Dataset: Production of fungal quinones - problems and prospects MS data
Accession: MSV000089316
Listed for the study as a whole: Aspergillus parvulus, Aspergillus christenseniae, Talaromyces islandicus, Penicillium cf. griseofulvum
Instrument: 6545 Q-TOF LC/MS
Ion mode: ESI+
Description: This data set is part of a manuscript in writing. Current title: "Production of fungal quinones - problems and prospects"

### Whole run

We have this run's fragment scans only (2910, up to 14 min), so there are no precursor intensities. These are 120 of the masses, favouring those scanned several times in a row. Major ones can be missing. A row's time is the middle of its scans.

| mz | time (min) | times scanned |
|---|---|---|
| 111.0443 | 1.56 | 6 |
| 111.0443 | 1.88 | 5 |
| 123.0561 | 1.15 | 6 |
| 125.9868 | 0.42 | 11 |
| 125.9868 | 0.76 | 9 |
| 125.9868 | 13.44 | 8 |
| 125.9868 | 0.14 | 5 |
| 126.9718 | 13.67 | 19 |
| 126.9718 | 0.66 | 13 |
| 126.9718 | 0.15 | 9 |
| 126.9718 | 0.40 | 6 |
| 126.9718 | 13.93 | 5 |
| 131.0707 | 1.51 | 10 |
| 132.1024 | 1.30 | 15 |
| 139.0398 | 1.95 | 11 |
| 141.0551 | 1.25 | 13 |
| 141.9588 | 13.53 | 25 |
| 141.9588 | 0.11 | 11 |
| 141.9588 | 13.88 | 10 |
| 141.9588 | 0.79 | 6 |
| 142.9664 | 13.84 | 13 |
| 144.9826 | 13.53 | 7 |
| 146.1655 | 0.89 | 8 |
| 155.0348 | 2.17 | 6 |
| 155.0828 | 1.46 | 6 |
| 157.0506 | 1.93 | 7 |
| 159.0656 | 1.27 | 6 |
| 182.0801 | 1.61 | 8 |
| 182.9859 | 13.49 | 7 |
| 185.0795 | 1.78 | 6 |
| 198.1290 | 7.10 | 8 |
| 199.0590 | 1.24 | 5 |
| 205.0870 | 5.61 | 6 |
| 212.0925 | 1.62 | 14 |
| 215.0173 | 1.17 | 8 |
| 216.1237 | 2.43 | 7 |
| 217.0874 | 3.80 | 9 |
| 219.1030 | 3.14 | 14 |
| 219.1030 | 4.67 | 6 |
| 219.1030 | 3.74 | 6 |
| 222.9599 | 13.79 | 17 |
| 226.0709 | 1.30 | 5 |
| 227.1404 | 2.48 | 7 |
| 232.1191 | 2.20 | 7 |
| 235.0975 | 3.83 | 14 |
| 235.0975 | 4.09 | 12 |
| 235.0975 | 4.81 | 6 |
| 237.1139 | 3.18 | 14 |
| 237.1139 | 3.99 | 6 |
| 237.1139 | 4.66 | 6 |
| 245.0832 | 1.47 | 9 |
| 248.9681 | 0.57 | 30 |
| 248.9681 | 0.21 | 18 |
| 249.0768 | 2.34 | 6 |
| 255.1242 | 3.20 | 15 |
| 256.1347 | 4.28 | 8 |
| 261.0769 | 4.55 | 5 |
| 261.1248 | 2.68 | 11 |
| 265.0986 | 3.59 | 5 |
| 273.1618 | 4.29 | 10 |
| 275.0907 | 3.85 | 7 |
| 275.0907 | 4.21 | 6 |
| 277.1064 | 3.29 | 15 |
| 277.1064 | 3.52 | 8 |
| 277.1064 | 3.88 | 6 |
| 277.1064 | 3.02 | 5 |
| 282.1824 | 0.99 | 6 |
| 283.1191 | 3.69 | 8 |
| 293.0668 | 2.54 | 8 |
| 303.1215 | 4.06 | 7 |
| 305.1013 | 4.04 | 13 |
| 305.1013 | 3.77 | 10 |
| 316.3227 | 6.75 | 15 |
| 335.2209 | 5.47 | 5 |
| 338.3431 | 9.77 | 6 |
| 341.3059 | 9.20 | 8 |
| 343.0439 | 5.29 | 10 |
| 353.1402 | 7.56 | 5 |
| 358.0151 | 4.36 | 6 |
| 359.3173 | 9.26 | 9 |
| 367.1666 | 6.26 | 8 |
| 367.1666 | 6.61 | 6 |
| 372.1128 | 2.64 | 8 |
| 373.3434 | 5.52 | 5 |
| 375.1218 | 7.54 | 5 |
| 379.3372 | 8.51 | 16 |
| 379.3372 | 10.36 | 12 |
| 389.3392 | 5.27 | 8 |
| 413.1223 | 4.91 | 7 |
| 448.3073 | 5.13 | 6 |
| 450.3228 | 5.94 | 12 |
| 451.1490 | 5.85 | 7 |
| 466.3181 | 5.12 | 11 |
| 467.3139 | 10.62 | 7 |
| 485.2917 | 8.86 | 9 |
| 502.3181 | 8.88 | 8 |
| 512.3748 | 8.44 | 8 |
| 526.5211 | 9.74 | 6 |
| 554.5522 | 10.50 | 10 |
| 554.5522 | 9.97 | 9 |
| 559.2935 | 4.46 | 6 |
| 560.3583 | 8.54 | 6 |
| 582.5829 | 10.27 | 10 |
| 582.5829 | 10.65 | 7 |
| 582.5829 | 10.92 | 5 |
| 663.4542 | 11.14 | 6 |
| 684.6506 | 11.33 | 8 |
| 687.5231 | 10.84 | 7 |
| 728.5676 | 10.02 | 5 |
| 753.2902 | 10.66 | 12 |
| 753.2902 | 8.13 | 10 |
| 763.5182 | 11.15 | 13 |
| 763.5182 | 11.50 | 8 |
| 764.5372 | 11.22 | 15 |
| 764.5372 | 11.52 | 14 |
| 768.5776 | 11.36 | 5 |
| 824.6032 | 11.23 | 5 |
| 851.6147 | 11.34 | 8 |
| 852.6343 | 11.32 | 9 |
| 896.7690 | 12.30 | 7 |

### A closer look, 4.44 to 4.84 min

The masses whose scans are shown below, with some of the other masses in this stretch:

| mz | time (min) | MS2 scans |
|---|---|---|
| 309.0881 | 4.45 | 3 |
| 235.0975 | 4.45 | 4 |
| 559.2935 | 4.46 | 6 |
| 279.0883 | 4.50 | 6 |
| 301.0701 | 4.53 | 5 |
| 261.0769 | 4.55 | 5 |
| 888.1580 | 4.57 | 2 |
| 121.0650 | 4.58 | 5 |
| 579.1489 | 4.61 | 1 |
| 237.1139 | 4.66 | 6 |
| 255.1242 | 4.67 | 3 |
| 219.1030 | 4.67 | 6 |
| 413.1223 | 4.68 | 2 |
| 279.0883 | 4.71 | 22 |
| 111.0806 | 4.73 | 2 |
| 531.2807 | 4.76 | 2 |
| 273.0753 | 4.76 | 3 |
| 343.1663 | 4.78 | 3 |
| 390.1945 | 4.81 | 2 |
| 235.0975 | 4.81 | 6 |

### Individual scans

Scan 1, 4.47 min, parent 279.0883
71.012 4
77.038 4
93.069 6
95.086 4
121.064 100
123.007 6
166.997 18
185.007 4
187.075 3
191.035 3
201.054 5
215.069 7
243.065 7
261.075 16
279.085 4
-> C14H15O6+; most likely C14H14O6 as [M+H]+. No structure assigned. (p = 0.89).
Structure candidates for C14H14O6 [M+H]+, most likely first:
  CC=CC=CC=CC(O)=C1C(=O)OC(CC(=O)O)C1=O (in silico) 0.12
  other 0.88

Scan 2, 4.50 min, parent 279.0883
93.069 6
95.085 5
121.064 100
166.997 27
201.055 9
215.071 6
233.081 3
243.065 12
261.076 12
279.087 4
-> C14H15O6+; most likely C14H14O6 as [M+H]+. No structure assigned. (p = 0.90).
Structure candidates for C14H14O6 [M+H]+, most likely first:
  CC=CC=CC=CC(O)=C1C(=O)OC(CC(=O)O)C1=O (in silico) 0.12
  other 0.88

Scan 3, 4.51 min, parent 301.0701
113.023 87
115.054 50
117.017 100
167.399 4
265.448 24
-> C14H14NaO6+; most likely C14H14O6 as [M+Na]+. No structure assigned. This ion alone may not settle the call. (p = 0.78)

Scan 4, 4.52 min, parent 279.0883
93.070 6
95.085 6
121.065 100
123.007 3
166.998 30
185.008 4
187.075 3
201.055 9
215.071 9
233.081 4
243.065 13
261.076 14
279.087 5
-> C14H15O6+; most likely C14H14O6 as [M+H]+. No structure assigned. (p = 0.90).
Structure candidates for C14H14O6 [M+H]+, most likely first:
  CC=CC=CC=CC(O)=C1C(=O)OC(CC(=O)O)C1=O (in silico) 0.12
  other 0.88

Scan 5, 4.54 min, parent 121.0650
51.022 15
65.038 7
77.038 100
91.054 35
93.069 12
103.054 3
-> Ion formula C8H9O+; adduct and structure open. (p = 0.99)

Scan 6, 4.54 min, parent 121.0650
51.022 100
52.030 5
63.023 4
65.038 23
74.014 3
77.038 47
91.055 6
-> Ion formula C8H9O+; adduct and structure open. (p = 1.00)

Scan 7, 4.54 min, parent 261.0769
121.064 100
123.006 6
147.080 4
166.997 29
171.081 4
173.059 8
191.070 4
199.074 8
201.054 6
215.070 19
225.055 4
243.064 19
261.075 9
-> Ion formula C14H13O5+; adduct and structure open. (p = 1.00)

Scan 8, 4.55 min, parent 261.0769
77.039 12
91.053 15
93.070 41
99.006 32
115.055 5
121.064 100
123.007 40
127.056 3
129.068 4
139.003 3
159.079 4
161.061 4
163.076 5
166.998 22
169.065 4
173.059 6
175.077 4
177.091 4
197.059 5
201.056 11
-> Ion formula C14H13O5+; adduct and structure open. (p = 0.99)

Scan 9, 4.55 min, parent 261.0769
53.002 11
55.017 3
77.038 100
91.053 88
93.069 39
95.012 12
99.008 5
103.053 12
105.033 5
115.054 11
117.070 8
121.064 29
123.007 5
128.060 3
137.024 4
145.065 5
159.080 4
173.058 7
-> C14H13O5+; most likely C14H12O5 as [M+H]+. No structure assigned. (p = 0.82)

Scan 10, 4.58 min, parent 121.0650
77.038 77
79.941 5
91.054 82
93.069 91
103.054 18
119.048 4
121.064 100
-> Ion formula C8H9O+; adduct and structure open. (p = 1.00) Likely class: Benzene and substituted derivatives.

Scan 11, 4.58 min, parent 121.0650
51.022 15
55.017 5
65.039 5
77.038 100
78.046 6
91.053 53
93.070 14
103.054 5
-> Ion formula C8H9O+; adduct and structure open. (p = 1.00)

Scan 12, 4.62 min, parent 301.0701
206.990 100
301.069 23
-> Ion formula C14H14NaO6+; adduct and structure open. This ion alone may not settle the call. (p = 0.93)

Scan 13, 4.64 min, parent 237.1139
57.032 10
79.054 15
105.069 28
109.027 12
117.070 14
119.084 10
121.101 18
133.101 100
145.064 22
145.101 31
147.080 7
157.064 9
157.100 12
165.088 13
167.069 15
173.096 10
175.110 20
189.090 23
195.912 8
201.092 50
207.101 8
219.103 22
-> C13H17O4+; most likely C13H16O4 as [M+H]+. No structure assigned. (p = 0.89)

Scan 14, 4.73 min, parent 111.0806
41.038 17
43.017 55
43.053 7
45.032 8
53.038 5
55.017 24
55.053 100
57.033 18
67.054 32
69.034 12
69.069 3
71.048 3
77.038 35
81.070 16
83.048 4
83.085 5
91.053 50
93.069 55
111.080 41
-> C7H11O+; most likely C7H10O as [M+H]+. No structure assigned. (p = 0.87) Likely class: Organooxygen compounds.

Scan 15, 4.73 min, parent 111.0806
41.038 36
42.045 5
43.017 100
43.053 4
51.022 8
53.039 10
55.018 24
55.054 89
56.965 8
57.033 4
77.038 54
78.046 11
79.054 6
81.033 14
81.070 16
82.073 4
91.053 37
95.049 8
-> C7H11O+; most likely C7H10O as [M+H]+. No structure assigned. (p = 0.90)

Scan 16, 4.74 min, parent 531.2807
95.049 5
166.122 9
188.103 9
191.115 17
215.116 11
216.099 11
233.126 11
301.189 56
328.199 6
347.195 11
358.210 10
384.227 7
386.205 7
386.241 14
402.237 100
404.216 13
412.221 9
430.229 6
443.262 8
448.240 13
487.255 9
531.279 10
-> C25H40N4NaO7+; most likely C25H40N4O7 as [M+Na]+. No structure assigned. (p = 0.95) Likely class: Carboxylic acids and derivatives.

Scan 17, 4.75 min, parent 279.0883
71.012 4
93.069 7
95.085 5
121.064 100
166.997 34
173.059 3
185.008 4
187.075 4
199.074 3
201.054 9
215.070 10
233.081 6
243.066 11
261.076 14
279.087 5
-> C14H15O6+; most likely C14H14O6 as [M+H]+. No structure assigned. (p = 0.90).
Structure candidates for C14H14O6 [M+H]+, most likely first:
  CC=CC=CC=CC(O)=C1C(=O)OC(CC(=O)O)C1=O (in silico) 0.12
  other 0.88

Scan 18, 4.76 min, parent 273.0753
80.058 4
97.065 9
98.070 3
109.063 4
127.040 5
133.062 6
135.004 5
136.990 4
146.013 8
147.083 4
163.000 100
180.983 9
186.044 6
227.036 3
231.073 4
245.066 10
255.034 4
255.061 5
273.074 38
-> C13H14NaO5+; most likely C13H14O5 as [M+Na]+. No structure assigned. This ion alone may not settle the call. (p = 0.79)

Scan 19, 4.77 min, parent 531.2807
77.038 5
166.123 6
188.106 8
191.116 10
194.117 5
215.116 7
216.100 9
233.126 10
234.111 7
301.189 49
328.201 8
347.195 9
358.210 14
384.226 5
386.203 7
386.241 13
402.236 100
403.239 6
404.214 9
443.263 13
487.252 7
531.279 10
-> C25H40N4NaO7+; most likely C25H40N4O7 as [M+Na]+. No structure assigned. (p = 0.94) Likely class: Carboxylic acids and derivatives.

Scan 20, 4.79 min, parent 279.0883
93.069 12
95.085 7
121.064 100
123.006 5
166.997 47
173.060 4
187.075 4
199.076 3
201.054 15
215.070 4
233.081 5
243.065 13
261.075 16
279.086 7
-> C14H15O6+; most likely C14H14O6 as [M+H]+. No structure assigned. (p = 0.90).
Structure candidates for C14H14O6 [M+H]+, most likely first:
  CC=CC=CC=CC(O)=C1C(=O)OC(CC(=O)O)C1=O (in silico) 0.12
  other 0.88

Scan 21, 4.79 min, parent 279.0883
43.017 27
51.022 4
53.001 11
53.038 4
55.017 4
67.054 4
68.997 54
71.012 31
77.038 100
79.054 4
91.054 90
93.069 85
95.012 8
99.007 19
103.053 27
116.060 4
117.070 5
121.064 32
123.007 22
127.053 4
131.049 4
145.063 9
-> C14H15O6+; most likely C14H14O6 as [M+H]+. No structure assigned. (p = 0.78)

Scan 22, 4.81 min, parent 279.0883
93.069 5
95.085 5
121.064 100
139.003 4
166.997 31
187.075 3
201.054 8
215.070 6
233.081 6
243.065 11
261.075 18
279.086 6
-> C14H15O6+; most likely C14H14O6 as [M+H]+. No structure assigned. (p = 0.90).
Structure candidates for C14H14O6 [M+H]+, most likely first:
  CC=CC=CC=CC(O)=C1C(=O)OC(CC(=O)O)C1=O (in silico) 0.12
  other 0.88

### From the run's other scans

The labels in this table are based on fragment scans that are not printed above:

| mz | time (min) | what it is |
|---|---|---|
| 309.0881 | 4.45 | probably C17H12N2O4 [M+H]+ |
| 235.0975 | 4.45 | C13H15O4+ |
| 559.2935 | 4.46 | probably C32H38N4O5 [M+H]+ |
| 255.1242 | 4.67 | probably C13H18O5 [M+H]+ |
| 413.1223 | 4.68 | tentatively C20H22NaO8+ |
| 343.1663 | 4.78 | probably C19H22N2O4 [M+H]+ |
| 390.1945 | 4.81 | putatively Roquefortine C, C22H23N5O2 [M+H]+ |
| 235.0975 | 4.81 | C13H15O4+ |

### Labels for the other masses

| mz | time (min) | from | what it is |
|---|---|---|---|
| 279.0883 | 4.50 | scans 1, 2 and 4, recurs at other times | probably C14H14O6 [M+H]+ (perhaps background, or a peak's tail) |
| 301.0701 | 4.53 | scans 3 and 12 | probably C14H14O6 [M+Na]+ |
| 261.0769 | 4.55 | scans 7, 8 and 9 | probably C14H12O5 [M+H]+ |
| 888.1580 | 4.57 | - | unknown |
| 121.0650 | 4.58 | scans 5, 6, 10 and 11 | C8H9O+ |
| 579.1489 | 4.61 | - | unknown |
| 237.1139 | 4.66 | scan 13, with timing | probably [M+H-H2O]+ of the molecule that gives 255.1242 (C13H18O5) |
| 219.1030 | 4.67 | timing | probably [M+H-2H2O]+ of the molecule that gives 255.1242 (C13H18O5) |
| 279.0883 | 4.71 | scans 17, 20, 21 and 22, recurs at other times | probably C14H14O6 [M+H]+ (perhaps background, or a peak's tail) |
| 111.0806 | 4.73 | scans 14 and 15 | probably C7H10O [M+H]+ |
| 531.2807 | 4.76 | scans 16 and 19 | probably C25H40N4O7 [M+Na]+ |
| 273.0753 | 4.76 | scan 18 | probably C13H14O5 [M+Na]+ |

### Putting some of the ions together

- At 4.67 min, 3 masses probably come from one molecule, C13H18O5: 255.1242 [M+H]+, 237.1139 [M+H-H2O]+ and 219.1030 [M+H-2H2O]+.